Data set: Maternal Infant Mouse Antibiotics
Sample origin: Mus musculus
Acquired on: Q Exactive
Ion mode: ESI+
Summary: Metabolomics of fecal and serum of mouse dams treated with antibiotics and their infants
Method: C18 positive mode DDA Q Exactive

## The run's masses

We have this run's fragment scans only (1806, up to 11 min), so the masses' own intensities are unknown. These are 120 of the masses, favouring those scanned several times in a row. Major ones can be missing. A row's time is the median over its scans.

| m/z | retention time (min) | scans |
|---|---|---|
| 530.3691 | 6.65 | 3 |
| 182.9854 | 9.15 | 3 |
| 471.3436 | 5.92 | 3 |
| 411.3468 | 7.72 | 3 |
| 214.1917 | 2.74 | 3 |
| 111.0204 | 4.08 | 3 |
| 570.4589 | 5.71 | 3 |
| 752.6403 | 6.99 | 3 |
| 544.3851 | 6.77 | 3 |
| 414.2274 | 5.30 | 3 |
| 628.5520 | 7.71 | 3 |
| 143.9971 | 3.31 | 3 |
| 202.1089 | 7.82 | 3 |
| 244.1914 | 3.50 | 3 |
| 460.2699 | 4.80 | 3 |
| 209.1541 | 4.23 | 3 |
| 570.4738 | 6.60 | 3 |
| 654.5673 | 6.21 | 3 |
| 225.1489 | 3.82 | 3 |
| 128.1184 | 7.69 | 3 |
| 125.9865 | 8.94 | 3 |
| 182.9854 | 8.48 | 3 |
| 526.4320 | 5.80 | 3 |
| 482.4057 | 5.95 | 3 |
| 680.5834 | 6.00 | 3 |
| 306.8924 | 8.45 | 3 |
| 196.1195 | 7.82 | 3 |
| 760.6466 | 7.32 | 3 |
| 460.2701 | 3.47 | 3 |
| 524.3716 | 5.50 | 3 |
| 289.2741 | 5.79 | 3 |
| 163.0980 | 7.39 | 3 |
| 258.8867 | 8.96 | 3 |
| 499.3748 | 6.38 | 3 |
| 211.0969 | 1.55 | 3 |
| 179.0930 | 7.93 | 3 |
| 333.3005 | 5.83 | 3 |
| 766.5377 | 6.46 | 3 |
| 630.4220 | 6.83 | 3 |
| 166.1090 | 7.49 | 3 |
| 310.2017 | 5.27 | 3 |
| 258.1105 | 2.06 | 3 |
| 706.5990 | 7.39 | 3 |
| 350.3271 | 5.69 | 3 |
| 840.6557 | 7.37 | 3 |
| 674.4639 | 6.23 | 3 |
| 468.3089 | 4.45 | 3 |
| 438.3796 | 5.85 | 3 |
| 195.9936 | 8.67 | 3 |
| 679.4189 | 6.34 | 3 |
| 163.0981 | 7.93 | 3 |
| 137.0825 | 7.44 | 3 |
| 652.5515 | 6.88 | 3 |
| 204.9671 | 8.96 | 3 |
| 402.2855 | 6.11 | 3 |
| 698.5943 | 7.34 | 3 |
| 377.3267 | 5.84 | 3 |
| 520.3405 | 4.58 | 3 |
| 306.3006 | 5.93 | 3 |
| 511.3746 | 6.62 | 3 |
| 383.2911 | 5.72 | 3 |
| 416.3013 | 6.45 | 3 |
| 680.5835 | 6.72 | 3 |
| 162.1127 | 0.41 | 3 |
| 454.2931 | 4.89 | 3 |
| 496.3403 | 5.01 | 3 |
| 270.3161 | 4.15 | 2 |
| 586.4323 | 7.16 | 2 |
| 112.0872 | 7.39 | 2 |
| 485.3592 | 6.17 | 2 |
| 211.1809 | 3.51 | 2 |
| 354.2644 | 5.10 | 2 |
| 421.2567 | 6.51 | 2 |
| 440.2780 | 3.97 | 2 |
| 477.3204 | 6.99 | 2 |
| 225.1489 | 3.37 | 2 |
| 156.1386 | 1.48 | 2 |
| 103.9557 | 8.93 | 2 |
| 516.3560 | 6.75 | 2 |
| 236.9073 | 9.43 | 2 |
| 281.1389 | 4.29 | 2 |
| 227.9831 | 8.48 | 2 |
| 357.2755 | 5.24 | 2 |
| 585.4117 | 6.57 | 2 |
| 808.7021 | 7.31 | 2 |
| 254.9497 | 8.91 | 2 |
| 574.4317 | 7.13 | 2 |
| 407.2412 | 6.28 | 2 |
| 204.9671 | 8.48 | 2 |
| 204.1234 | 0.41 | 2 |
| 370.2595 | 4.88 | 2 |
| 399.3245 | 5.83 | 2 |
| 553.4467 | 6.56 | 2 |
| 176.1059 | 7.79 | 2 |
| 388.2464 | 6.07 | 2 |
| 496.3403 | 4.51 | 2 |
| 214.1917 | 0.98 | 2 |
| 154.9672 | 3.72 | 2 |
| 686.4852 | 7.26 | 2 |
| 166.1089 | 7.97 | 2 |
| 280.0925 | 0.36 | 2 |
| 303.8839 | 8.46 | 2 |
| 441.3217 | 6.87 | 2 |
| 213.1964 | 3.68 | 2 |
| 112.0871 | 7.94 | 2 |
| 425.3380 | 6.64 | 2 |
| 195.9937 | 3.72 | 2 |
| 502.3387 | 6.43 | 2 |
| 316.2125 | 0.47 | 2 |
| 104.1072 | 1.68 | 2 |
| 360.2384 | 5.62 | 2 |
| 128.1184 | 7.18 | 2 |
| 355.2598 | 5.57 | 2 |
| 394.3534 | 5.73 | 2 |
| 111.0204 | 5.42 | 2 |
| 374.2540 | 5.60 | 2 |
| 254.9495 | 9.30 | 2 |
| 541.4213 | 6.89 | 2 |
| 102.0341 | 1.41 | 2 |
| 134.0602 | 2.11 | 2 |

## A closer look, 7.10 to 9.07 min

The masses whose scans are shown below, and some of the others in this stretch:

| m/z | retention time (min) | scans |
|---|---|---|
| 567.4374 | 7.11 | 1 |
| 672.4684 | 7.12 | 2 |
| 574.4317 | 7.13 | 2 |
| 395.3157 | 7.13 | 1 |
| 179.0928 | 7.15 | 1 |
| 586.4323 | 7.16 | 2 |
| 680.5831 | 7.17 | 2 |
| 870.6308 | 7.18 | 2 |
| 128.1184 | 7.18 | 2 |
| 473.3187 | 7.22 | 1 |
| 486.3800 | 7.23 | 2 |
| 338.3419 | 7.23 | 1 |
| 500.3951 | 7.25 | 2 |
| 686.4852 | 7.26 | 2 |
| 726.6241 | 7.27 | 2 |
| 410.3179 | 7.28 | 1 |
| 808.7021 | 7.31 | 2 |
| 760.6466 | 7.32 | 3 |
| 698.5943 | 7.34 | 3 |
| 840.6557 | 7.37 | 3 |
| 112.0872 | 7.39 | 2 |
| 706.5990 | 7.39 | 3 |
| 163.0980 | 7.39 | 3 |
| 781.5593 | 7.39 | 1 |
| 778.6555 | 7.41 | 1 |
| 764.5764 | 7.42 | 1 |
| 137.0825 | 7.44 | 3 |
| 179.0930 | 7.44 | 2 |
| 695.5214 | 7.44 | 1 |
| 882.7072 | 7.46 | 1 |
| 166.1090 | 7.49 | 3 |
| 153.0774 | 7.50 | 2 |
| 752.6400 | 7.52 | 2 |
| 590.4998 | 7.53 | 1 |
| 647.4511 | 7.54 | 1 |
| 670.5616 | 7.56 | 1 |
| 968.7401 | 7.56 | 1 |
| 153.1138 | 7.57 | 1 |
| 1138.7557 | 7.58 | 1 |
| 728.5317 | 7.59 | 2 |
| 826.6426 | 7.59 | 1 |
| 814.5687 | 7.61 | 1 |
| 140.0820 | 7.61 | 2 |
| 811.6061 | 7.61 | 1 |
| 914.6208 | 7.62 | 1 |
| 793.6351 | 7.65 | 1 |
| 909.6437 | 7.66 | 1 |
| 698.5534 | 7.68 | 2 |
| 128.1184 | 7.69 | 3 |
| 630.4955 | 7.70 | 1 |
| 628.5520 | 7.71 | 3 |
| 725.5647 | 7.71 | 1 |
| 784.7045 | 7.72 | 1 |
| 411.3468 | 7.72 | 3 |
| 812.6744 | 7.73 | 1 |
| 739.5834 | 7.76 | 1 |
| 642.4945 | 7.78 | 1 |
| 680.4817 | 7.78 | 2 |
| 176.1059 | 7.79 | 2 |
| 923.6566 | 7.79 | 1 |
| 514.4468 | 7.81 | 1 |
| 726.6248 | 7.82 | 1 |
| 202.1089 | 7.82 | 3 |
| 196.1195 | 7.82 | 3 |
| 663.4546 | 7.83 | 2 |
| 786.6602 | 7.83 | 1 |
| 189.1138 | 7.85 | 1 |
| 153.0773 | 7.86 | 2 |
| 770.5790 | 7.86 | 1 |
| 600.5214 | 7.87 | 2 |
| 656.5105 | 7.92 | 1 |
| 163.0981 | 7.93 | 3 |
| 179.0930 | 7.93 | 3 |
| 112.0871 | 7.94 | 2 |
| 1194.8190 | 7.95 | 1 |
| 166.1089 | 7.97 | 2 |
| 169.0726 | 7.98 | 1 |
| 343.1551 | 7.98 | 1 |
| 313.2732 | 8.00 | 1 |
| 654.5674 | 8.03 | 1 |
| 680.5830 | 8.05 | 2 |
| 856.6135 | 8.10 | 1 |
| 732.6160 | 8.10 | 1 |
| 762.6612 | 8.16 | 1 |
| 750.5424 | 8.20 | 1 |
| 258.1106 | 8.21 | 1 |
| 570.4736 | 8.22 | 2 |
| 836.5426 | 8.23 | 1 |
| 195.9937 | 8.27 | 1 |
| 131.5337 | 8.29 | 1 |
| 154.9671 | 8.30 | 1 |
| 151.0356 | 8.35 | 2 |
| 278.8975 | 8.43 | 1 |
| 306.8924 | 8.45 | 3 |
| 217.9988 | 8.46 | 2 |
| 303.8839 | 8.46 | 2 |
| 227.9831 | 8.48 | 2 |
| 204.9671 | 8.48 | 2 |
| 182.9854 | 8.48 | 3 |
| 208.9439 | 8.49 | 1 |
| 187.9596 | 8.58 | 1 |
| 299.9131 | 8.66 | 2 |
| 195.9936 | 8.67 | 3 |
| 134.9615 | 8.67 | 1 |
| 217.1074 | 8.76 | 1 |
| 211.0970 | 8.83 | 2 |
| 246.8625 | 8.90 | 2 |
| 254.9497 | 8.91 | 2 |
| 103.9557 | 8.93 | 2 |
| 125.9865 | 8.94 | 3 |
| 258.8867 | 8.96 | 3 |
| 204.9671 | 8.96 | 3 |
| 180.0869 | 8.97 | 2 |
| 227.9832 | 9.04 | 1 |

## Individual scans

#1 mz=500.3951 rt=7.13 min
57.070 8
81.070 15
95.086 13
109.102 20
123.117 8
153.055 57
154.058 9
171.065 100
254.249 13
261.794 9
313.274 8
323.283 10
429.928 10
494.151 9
Tentative composition C28H54NO6+.
Peaks:
- 313.274 C19H37O3+
- 254.249 C16H32NO+
- 171.065 C8H11O4+
- 153.055 C8H9O3+
- 123.117 C9H15+
- 109.102 C8H13+
- 95.086 C7H11+
- 81.070 C6H9+
- 57.070 C4H9+
Ranked candidates for C28H50O6 [M+NH4]+:
- CCCCCCCCCCCCCCCCCCOC(=O)C=C1COC(CO)(COC(C)=O)C1, p=10%
- something else, p=90%

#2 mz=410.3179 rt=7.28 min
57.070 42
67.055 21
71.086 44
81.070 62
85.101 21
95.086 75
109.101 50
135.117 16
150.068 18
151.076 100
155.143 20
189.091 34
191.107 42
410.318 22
By mass alone: 155.143 C10H19O+, 151.076 C9H11O2+, 135.117 C10H15+, 109.101 C8H13+, 95.086 C7H11+, 85.101 C6H13+, 81.070 C6H9+, 71.086 C5H11+, 67.055 C5H7+, 57.070 C4H9+. Formula: undetermined. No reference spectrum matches. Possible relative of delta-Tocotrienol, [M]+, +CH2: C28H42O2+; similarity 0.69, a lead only.

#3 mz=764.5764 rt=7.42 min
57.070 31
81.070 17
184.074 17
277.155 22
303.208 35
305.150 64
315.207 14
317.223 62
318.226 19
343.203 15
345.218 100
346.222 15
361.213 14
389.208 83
By mass alone: 81.070 C6H9+. Formula: undetermined. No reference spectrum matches.

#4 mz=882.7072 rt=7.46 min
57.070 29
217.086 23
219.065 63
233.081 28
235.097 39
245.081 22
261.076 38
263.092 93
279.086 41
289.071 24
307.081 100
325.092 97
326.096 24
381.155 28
By mass alone: 57.070 C4H9+. Formula: undetermined. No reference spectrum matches.

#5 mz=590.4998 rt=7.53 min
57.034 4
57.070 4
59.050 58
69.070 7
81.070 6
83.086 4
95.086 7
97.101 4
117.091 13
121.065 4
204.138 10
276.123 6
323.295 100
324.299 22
C33H68NO7+; most likely C33H64O7 as [M+NH4]+. No structure assigned. Class: Fatty Acyls.
Peaks:
- 323.295 C21H39O2+
- 204.138 C13H18NO+
- 121.065 C8H9O+
- 117.091 C6H13O2+
- 95.086 C7H11+
- 81.070 C6H9+
- 69.070 C5H9+
- 59.050 C3H7O+
- 57.070 C4H9+

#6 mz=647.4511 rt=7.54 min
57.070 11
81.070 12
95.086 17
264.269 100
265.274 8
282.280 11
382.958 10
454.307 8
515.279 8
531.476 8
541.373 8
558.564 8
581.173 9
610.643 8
By mass alone: 95.086 C7H11+, 81.070 C6H9+, 57.070 C4H9+. Formula: undetermined. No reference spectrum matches.

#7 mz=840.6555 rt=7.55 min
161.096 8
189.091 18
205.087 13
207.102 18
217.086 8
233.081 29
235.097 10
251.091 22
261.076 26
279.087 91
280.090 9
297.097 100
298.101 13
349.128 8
Formula: undetermined. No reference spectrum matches.

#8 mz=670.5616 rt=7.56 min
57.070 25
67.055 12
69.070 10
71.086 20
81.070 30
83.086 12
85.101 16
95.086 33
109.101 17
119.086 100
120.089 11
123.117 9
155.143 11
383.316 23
Tentative composition C39H76NO7+.
Peaks:
- 383.316 C23H43O4+
- 155.143 C10H19O+
- 123.117 C9H15+
- 119.086 C9H11+
- 109.101 C8H13+
- 95.086 C7H11+
- 85.101 C6H13+
- 83.086 C6H11+
- 81.070 C6H9+
- 71.086 C5H11+
- 69.070 C5H9+
- 67.055 C5H7+
- 57.070 C4H9+

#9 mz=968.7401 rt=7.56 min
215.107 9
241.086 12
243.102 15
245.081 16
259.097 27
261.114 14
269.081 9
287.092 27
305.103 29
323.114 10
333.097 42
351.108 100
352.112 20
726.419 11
Formula: undetermined. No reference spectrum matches.

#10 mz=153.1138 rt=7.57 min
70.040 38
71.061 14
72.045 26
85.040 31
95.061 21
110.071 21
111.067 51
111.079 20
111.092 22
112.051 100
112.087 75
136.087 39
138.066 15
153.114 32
Ion formula C7H13N4+; adduct and structure open.
Peaks:
- 153.114 C7H13N4+ precursor
- 136.087 C7H10N3+ (NH3 lost)
- 112.087 C5H10N3+ (C2H3N lost)
- 111.092 C6H11N2+ (CH2N2 lost)
- 111.067 C4H7N4+ (C3H6 lost)
- 110.071 C5H8N3+ (C2H5N lost)
- 95.061 C5H7N2+ (C2H6N2 lost)
- 71.061 C3H7N2+ (C4H6N2 lost)

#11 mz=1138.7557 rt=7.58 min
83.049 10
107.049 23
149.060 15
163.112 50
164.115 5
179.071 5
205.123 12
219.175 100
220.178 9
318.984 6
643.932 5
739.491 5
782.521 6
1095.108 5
By mass alone: 163.112 C11H15O+, 107.049 C7H7O+, 83.049 C5H7O+. Formula: undetermined. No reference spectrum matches.

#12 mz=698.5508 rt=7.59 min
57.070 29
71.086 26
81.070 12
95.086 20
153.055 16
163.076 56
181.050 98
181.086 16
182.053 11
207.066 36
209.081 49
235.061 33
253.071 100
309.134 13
By mass alone: 153.055 C8H9O3+, 95.086 C7H11+, 81.070 C6H9+, 71.086 C5H11+. Formula: undetermined. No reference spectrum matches.

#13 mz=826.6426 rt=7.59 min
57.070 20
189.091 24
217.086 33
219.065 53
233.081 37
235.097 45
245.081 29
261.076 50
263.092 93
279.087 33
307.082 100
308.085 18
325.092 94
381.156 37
By mass alone: 57.070 C4H9+. Formula: undetermined. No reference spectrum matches.

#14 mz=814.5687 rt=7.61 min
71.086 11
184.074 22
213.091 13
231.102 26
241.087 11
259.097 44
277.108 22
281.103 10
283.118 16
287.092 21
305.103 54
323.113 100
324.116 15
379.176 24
By mass alone: 71.086 C5H11+. Formula: undetermined. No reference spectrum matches.

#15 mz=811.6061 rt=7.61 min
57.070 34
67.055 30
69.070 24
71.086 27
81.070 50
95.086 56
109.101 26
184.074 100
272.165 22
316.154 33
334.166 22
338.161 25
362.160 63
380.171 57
By mass alone: 109.101 C8H13+, 95.086 C7H11+, 81.070 C6H9+, 71.086 C5H11+, 69.070 C5H9+, 67.055 C5H7+, 57.070 C4H9+. Formula: undetermined. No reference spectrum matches.

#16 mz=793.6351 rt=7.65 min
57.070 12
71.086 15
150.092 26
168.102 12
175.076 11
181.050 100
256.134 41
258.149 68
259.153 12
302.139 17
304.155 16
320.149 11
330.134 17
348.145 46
Tentative composition C49H86NaO6+. This ion alone may not settle the call. Some main peaks are unassigned, so the spectrum may be mixed.

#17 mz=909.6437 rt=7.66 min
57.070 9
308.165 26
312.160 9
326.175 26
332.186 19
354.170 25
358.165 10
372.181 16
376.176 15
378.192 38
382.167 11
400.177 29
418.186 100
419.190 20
By mass alone: 57.070 C4H9+. Formula: undetermined. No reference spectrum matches.

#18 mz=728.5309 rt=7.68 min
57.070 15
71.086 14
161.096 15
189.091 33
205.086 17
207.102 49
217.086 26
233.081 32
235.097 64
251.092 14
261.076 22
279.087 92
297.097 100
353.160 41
By mass alone: 71.086 C5H11+. Formula: undetermined. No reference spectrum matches.

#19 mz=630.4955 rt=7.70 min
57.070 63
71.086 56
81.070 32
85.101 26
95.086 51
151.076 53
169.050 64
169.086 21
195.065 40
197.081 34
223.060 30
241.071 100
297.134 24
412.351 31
Tentative composition C35H68NO8+. A better scan would help confirm this.
Peaks:
- 297.134 C15H21O6+
- 241.071 C11H13O6+
- 223.060 C11H11O5+
- 197.081 C10H13O4+
- 195.065 C10H11O4+
- 169.086 C9H13O3+
- 169.050 C8H9O4+
- 151.076 C9H11O2+
- 95.086 C7H11+
- 85.101 C6H13+
- 81.070 C6H9+
- 71.086 C5H11+
- 57.070 C4H9+

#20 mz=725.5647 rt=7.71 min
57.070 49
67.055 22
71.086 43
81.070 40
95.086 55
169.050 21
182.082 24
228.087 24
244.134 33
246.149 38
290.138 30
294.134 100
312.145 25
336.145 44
By mass alone: 169.050 C8H9O4+, 95.086 C7H11+, 81.070 C6H9+, 71.086 C5H11+, 67.055 C5H7+. Formula: undetermined. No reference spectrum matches.

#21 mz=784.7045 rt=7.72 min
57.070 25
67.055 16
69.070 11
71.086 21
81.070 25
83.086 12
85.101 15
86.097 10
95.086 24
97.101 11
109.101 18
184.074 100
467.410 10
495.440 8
By mass alone: 109.101 C8H13+, 97.101 C7H13+, 95.086 C7H11+, 86.097 C5H12N+, 85.101 C6H13+, 83.086 C6H11+, 81.070 C6H9+, 71.086 C5H11+, 69.070 C5H9+, 67.055 C5H7+. Formula: undetermined. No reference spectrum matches.

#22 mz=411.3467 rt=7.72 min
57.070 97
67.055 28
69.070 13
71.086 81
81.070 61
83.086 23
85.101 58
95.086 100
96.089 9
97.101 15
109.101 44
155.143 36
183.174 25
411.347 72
Tentative composition C25H47O4+.
Peaks:
- 411.347 C25H47O4+ precursor
- 183.174 C12H23O+
- 155.143 C10H19O+
- 109.101 C8H13+
- 97.101 C7H13+
- 95.086 C7H11+
- 85.101 C6H13+
- 83.086 C6H11+
- 81.070 C6H9+
- 71.086 C5H11+
- 69.070 C5H9+
- 67.055 C5H7+
- 57.070 C4H9+

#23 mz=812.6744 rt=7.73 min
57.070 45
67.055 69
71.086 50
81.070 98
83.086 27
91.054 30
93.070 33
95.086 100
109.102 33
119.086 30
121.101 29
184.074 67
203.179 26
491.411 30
By mass alone: 121.101 C9H13+, 119.086 C9H11+, 109.102 C8H13+, 95.086 C7H11+, 93.070 C7H9+, 91.054 C7H7+, 83.086 C6H11+, 81.070 C6H9+, 71.086 C5H11+, 67.055 C5H7+. Formula: undetermined. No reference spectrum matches. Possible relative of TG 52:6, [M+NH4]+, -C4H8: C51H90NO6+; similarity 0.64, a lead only.

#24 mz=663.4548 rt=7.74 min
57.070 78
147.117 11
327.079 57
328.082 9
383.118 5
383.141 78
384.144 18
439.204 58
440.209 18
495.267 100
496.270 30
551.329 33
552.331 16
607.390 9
[M+H]+ of C42H63O4P, probably Tris(2,4-di-tert-butylphenyl)phosphate, CC(C)(C)c1ccc(OP(=O)(Oc2ccc(C(C)(C)C)cc2C(C)(C)C)Oc2ccc(C(C)(C)C)cc2C(C)(C)C)c(C(C)(C)C)c1. Class: Organic phosphoric acids and derivatives.
Peaks:
- 551.329 C34H48O4P+
- 495.267 C30H40O4P+
- 439.204 C26H32O4P+
- 383.141 C22H24O4P+
- 327.079 C18H16O4P+
- 147.117 C11H15+
- 57.070 C4H9+ (piece *C(C)(C)C)
Ranked candidates for C42H63O4P [M+H]+:
- Tris(2,4-di-tert-butylphenyl)phosphate, CC(C)(C)c1ccc(OP(=O)(Oc2ccc(C(C)(C)C)cc2C(C)(C)C)Oc2ccc(C(C)(C)C)cc2C(C)(C)C)c(C(C)(C)C)c1, p=83%
- something else, p=17%

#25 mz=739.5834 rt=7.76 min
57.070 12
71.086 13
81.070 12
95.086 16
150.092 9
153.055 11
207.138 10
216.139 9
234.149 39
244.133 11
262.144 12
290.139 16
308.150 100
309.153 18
Tentative composition C45H80NaO6+. This ion alone may not settle the call. Some main peaks are unassigned, so the spectrum may be mixed.

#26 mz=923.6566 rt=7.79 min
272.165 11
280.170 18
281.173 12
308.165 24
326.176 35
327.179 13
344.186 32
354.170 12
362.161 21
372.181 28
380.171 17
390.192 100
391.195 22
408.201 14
Formula: undetermined. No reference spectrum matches.

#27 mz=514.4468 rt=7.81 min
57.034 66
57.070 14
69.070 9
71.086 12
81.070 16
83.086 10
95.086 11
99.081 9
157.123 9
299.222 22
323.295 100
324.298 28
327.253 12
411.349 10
Formula candidates: C30H60NO5+ 0.88. Assuming C30H60NO5+: fragment formulas: 327.253 C19H35O4+, 323.295 C21H39O2+, 299.222 C17H31O4+, 157.123 C9H17O2+, 99.081 C6H11O+, 95.086 C7H11+, 83.086 C6H11+, 81.070 C6H9+, 71.086 C5H11+, 69.070 C5H9+, 57.070 C4H9+, 57.034 C3H5O+. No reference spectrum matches.

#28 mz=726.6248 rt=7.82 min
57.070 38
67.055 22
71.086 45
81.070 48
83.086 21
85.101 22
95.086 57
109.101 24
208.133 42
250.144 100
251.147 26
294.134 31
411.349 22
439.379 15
Tentative composition C43H84NO7+.
Peaks:
- 439.379 C27H51O4+
- 411.349 C25H47O4+
- 250.144 C14H20NO3+
- 208.133 C12H18NO2+
- 109.101 C8H13+
- 95.086 C7H11+
- 85.101 C6H13+
- 83.086 C6H11+
- 81.070 C6H9+
- 71.086 C5H11+
- 67.055 C5H7+
- 57.070 C4H9+

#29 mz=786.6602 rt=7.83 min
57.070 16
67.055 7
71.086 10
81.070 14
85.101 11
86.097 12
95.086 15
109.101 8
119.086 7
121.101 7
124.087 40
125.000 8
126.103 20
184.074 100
By mass alone: 126.103 C6H12N3+, 124.087 C6H10N3+, 121.101 C9H13+, 119.086 C9H11+, 109.101 C8H13+, 95.086 C7H11+, 86.097 C5H12N+, 85.101 C6H13+, 81.070 C6H9+, 71.086 C5H11+, 67.055 C5H7+. Formula: undetermined. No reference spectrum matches.

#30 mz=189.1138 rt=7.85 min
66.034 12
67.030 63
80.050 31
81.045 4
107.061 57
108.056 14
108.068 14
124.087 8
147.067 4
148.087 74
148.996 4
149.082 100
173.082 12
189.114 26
Ion formula C10H13N4+; adduct and structure open. A better scan would help confirm this.
Peaks:
- 189.114 C10H13N4+ precursor
- 173.082 C9H9N4+ (CH4 lost)
- 149.082 C7H9N4+ (C3H4 lost)
- 148.087 C8H10N3+ (C2H3N lost)
- 147.067 C7H7N4+ (C3H6 lost)
- 124.087 C6H10N3+ (C4H3N lost)
- 108.068 C6H8N2+•
- 108.056 C5H6N3+ (C5H7N lost)
- 107.061 C6H7N2+ (C4H6N2 lost)
- 80.050 C5H6N+
- 67.030 C3H3N2+
- 66.034 C4H4N+

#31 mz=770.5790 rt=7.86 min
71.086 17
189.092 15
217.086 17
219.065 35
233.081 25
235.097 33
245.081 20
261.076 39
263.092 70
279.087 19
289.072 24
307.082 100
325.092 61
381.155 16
By mass alone: 71.086 C5H11+. Formula: undetermined. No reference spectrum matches.

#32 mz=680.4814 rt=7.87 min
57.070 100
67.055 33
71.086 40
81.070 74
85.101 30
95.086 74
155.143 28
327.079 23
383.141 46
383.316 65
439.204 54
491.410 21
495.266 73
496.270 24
Appears at about the same time as scan 24, and together they fit one molecule, C42H63O4P, as [M+H]+ there and [M+NH4]+ here. Tentatively Tris(2,4-di-tert-butylphenyl)phosphate, CC(C)(C)c1ccc(OP(=O)(Oc2ccc(C(C)(C)C)cc2C(C)(C)C)Oc2ccc(C(C)(C)C)cc2C(C)(C)C)c(C(C)(C)C)c1 (C42H63O4P, [M+NH4]+). Class: Organic phosphoric acids and derivatives. A better scan would help confirm this.
Peaks:
- 495.266 C30H40O4P+
- 439.204 C26H32O4P+
- 383.141 C22H24O4P+
- 327.079 C18H16O4P+
- 155.143 C10H19O+
- 95.086 C7H11+
- 85.101 C6H13+
- 81.070 C6H9+
- 71.086 C5H11+
- 67.055 C5H7+
- 57.070 C4H9+
Ranked candidates for C42H63O4P [M+NH4]+:
- Tris(2,4-di-tert-butylphenyl)phosphate, CC(C)(C)c1ccc(OP(=O)(Oc2ccc(C(C)(C)C)cc2C(C)(C)C)Oc2ccc(C(C)(C)C)cc2C(C)(C)C)c(C(C)(C)C)c1, p=56%
- tris(3,5-ditert-butylphenyl) phosphate, CC(C)(C)c1cc(OP(=O)(Oc2cc(C(C)(C)C)cc(C(C)(C)C)c2)Oc2cc(C(C)(C)C)cc(C(C)(C)C)c2)cc(C(C)(C)C)c1, p=5%
- something else, p=39%

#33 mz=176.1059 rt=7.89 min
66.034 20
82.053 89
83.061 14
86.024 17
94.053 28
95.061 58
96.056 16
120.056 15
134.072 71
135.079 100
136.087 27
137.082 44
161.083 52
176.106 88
By mass alone: 161.083 C8H9N4+, 137.082 C6H9N4+, 136.087 C7H10N3+, 134.072 C7H8N3+, 120.056 C6H6N3+, 66.034 C4H4N+. Formula: undetermined. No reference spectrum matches.

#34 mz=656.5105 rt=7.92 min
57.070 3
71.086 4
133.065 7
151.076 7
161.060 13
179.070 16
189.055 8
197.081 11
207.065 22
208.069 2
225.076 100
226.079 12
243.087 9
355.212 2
C37H70NO8+; most likely C37H66O8 as [M+NH4]+. No structure assigned. Class: Carboxylic acids and derivatives.
Peaks:
- 243.087 C11H15O6+
- 225.076 C11H13O5+
- 207.065 C11H11O4+
- 197.081 C10H13O4+
- 189.055 C11H9O3+
- 179.070 C10H11O3+
- 161.060 C10H9O2+
- 151.076 C9H11O2+
- 133.065 C9H9O+
- 71.086 C5H11+

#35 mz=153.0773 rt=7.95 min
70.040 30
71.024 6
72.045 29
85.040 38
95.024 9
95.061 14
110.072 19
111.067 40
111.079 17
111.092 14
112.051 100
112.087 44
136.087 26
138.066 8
Tentative composition C6H9N4O+.
Peaks:
- 112.051 C4H6N3O+ (C2H3N lost)
- 111.067 C4H7N4+ (C2H2O lost)
- 110.072 C5H8N3+ (HNCO lost)
- 95.061 C5H7N2+ (CH2N2O lost)
- 95.024 C4H3N2O+ (C2H6N2 lost)
- 85.040 C3H5N2O+ (C3H4N2 lost)
- 72.045 C3H6NO+ (C3H3N3 lost)
- 71.024 C2H3N2O+ (C4H6N2 lost)

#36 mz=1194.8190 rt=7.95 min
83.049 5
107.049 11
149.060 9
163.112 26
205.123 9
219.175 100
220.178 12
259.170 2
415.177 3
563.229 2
[M+NH4]+ of C73H108O12; a weak lead is Antioxidant 1010, CC(C)(C)c1cc(CCC(=O)OCC(COC(=O)CCc2cc(C(C)(C)C)c(O)c(C(C)(C)C)c2)(COC(=O)CCc2cc(C(C)(C)C)c(O)c(C(C)(C)C)c2)COC(=O)CCc2cc(C(C)(C)C)c(O)c(C(C)(C)C)c2)cc(C(C)(C)C)c1O or something close to it.
Peaks:
- 219.175 C15H23O+
- 205.123 C13H17O2+
- 163.112 C11H15O+
- 149.060 C9H9O2+
- 107.049 C7H7O+
- 83.049 C5H7O+
Ranked candidates for C73H108O12 [M+NH4]+:
- Antioxidant 1010, CC(C)(C)c1cc(CCC(=O)OCC(COC(=O)CCc2cc(C(C)(C)C)c(O)c(C(C)(C)C)c2)(COC(=O)CCc2cc(C(C)(C)C)c(O)c(C(C)(C)C)c2)COC(=O)CCc2cc(C(C)(C)C)c(O)c(C(C)(C)C)c2)cc(C(C)(C)C)c1O, p=46%
- something else, p=54%

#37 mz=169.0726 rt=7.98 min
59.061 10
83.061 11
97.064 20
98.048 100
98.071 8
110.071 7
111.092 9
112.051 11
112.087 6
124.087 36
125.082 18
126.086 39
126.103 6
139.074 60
Tentative composition C6H9N4O2+. A better scan would help confirm this.
Peaks:
- 125.082 C5H9N4+ (CO2 lost)
- 112.051 C4H6N3O+ (C2H3NO lost)
- 110.071 C5H8N3+ (CHNO2 lost)
- 98.071 C4H8N3+ (C2HNO2 lost)
- 83.061 C4H7N2+ (C2H2N2O2 lost)
- 59.061 C2H7N2+

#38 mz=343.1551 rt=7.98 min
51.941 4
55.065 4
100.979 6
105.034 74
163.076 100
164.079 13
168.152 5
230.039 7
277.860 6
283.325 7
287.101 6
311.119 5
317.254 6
Formula candidates: C20H23O5+ 0.20. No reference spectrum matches.

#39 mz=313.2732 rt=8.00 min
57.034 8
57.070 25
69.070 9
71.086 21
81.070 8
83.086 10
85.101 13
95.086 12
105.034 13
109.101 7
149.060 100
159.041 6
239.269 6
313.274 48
Ion formula C19H37O3+; adduct and structure open.

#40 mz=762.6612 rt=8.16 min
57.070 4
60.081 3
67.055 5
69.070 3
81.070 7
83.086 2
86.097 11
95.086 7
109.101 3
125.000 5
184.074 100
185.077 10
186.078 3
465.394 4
By mass alone: 95.086 C7H11+, 86.097 C5H12N+, 81.070 C6H9+. Formula: undetermined. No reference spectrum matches.

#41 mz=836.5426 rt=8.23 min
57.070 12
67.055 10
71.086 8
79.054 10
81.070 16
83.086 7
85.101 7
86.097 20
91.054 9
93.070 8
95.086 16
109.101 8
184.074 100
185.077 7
Tentative composition C46H79NO10P+. Class: Glycerophospholipids.
Peaks:
- 184.074 C5H15NO4P+
- 109.101 C8H13+
- 95.086 C7H11+
- 93.070 C7H9+
- 91.054 C7H7+
- 86.097 C5H12N+
- 85.101 C6H13+
- 83.086 C6H11+
- 81.070 C6H9+
- 79.054 C6H7+
- 71.086 C5H11+
- 67.055 C5H7+
- 57.070 C4H9+

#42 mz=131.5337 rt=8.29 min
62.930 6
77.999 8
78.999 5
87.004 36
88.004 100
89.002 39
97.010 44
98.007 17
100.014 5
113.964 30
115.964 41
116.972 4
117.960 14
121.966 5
Reads as inorganic or metal-containing ion. A better scan would help confirm this.

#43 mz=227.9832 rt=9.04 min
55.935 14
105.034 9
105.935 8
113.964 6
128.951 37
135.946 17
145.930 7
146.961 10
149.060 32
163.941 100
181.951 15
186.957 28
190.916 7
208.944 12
Reads as inorganic or metal-containing ion.

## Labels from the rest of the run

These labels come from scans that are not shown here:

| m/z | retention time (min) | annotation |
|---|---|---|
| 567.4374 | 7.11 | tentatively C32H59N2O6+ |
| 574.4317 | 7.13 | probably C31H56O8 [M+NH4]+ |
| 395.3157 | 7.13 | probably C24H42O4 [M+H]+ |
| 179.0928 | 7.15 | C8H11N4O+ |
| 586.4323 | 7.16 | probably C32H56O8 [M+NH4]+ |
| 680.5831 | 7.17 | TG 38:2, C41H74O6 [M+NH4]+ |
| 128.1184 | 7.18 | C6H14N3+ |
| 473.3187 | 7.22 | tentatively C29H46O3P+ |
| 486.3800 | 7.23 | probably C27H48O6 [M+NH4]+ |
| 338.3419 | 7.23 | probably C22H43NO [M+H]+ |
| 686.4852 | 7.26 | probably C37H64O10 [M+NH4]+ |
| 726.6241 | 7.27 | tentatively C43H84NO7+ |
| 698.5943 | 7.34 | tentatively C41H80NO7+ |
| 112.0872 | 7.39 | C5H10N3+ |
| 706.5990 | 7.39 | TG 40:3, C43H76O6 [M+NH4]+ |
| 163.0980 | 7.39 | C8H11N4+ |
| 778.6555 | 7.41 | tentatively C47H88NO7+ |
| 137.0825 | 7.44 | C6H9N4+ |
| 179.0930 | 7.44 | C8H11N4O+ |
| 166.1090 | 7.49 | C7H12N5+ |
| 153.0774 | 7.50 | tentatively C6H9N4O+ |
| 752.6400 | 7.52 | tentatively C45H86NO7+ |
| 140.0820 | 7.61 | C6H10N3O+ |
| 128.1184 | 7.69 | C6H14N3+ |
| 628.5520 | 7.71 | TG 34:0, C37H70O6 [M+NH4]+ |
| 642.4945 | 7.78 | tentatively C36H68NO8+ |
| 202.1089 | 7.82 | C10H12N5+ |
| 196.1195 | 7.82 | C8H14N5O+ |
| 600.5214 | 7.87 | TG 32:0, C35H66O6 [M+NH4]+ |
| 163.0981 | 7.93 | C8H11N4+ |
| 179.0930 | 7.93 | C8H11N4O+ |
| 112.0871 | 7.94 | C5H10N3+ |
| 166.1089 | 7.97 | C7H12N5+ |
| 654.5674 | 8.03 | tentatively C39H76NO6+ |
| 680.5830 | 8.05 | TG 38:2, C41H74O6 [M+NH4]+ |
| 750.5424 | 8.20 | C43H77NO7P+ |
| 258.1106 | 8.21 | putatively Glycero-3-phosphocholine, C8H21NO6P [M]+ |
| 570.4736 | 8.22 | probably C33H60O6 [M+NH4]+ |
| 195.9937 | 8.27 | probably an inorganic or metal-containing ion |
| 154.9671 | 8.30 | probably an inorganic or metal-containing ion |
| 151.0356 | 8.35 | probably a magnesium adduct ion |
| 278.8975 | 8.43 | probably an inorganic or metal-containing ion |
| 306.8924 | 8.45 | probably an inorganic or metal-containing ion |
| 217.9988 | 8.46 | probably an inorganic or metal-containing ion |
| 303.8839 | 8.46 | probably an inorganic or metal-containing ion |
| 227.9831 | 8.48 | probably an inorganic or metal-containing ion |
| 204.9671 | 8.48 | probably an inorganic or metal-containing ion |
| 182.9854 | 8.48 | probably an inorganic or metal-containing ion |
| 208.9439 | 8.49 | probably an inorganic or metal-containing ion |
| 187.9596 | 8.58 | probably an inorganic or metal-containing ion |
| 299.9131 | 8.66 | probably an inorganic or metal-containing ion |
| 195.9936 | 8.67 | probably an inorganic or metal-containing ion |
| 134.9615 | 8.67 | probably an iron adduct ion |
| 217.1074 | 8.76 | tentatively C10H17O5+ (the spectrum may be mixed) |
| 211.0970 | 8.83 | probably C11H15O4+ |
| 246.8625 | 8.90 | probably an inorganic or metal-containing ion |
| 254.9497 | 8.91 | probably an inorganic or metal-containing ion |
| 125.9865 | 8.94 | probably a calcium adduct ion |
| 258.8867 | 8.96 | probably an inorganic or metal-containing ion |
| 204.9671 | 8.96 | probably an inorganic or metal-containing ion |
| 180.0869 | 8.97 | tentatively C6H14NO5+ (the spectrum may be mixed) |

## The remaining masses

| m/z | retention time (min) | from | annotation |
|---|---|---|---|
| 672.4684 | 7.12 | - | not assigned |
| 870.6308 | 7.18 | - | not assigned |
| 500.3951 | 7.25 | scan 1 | tentatively C28H54NO6+ |
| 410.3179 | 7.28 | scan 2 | not assigned |
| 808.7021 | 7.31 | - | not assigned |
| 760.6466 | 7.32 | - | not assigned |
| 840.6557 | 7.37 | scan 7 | not assigned |
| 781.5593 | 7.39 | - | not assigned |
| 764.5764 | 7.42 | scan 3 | not assigned |
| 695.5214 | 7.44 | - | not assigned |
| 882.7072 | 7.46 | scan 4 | not assigned |
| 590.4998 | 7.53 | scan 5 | probably C33H64O7 [M+NH4]+ |
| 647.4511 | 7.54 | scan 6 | not assigned |
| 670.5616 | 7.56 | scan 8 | tentatively C39H76NO7+ |
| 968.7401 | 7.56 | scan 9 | not assigned |
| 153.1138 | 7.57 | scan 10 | C7H13N4+ |
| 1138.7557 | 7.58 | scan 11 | not assigned |
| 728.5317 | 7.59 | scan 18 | not assigned |
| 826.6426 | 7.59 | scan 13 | not assigned |
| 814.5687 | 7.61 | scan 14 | not assigned |
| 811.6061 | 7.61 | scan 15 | not assigned |
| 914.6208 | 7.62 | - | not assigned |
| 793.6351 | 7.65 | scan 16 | tentatively C49H86NaO6+ (the spectrum may be mixed) |
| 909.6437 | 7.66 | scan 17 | not assigned |
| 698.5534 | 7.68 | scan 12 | not assigned |
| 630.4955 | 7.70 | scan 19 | tentatively C35H68NO8+ |
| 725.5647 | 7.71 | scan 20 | not assigned |
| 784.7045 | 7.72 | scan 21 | not assigned |
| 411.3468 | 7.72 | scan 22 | tentatively C25H47O4+ |
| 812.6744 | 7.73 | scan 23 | not assigned |
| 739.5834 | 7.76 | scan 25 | tentatively C45H80NaO6+ (the spectrum may be mixed) |
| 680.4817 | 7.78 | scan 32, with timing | probably [M+NH4]+ of the molecule that gives 663.4546 (likely Tris(2,4-di-tert-butylphenyl)phosphate), usually a lab contaminant |
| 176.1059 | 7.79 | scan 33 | not assigned |
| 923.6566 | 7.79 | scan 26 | not assigned |
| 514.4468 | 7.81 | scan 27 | not assigned |
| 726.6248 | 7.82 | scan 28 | tentatively C43H84NO7+ |
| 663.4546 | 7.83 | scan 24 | likely Tris(2,4-di-tert-butylphenyl)phosphate, C42H63O4P [M+H]+, usually a lab contaminant |
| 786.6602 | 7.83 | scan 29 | not assigned |
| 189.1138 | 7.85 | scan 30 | probably C10H13N4+ |
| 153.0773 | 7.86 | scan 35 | tentatively C6H9N4O+ |
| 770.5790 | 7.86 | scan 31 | not assigned |
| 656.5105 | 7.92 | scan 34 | probably C37H66O8 [M+NH4]+ |
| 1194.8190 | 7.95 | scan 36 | tentatively Antioxidant 1010 or an isomer, C73H108O12 [M+NH4]+, usually a lab contaminant |
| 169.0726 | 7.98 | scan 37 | tentatively C6H9N4O2+ |
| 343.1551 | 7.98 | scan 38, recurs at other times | not assigned (perhaps background, or a peak's tail) |
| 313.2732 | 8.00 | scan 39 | probably C19H37O3+ |
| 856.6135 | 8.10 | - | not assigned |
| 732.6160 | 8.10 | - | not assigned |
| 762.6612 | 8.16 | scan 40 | not assigned |
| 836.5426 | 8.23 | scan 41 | tentatively C46H79NO10P+ |
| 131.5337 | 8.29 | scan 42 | probably an inorganic or metal-containing ion |
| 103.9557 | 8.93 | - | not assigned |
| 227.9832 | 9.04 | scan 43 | probably an inorganic or metal-containing ion |

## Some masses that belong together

- At 7.83 min, 2 masses probably come from one molecule, likely Tris(2,4-di-tert-butylphenyl)phosphate (C42H63O4P), usually a lab contaminant: 663.4546 [M+H]+ and 680.4817 [M+NH4]+.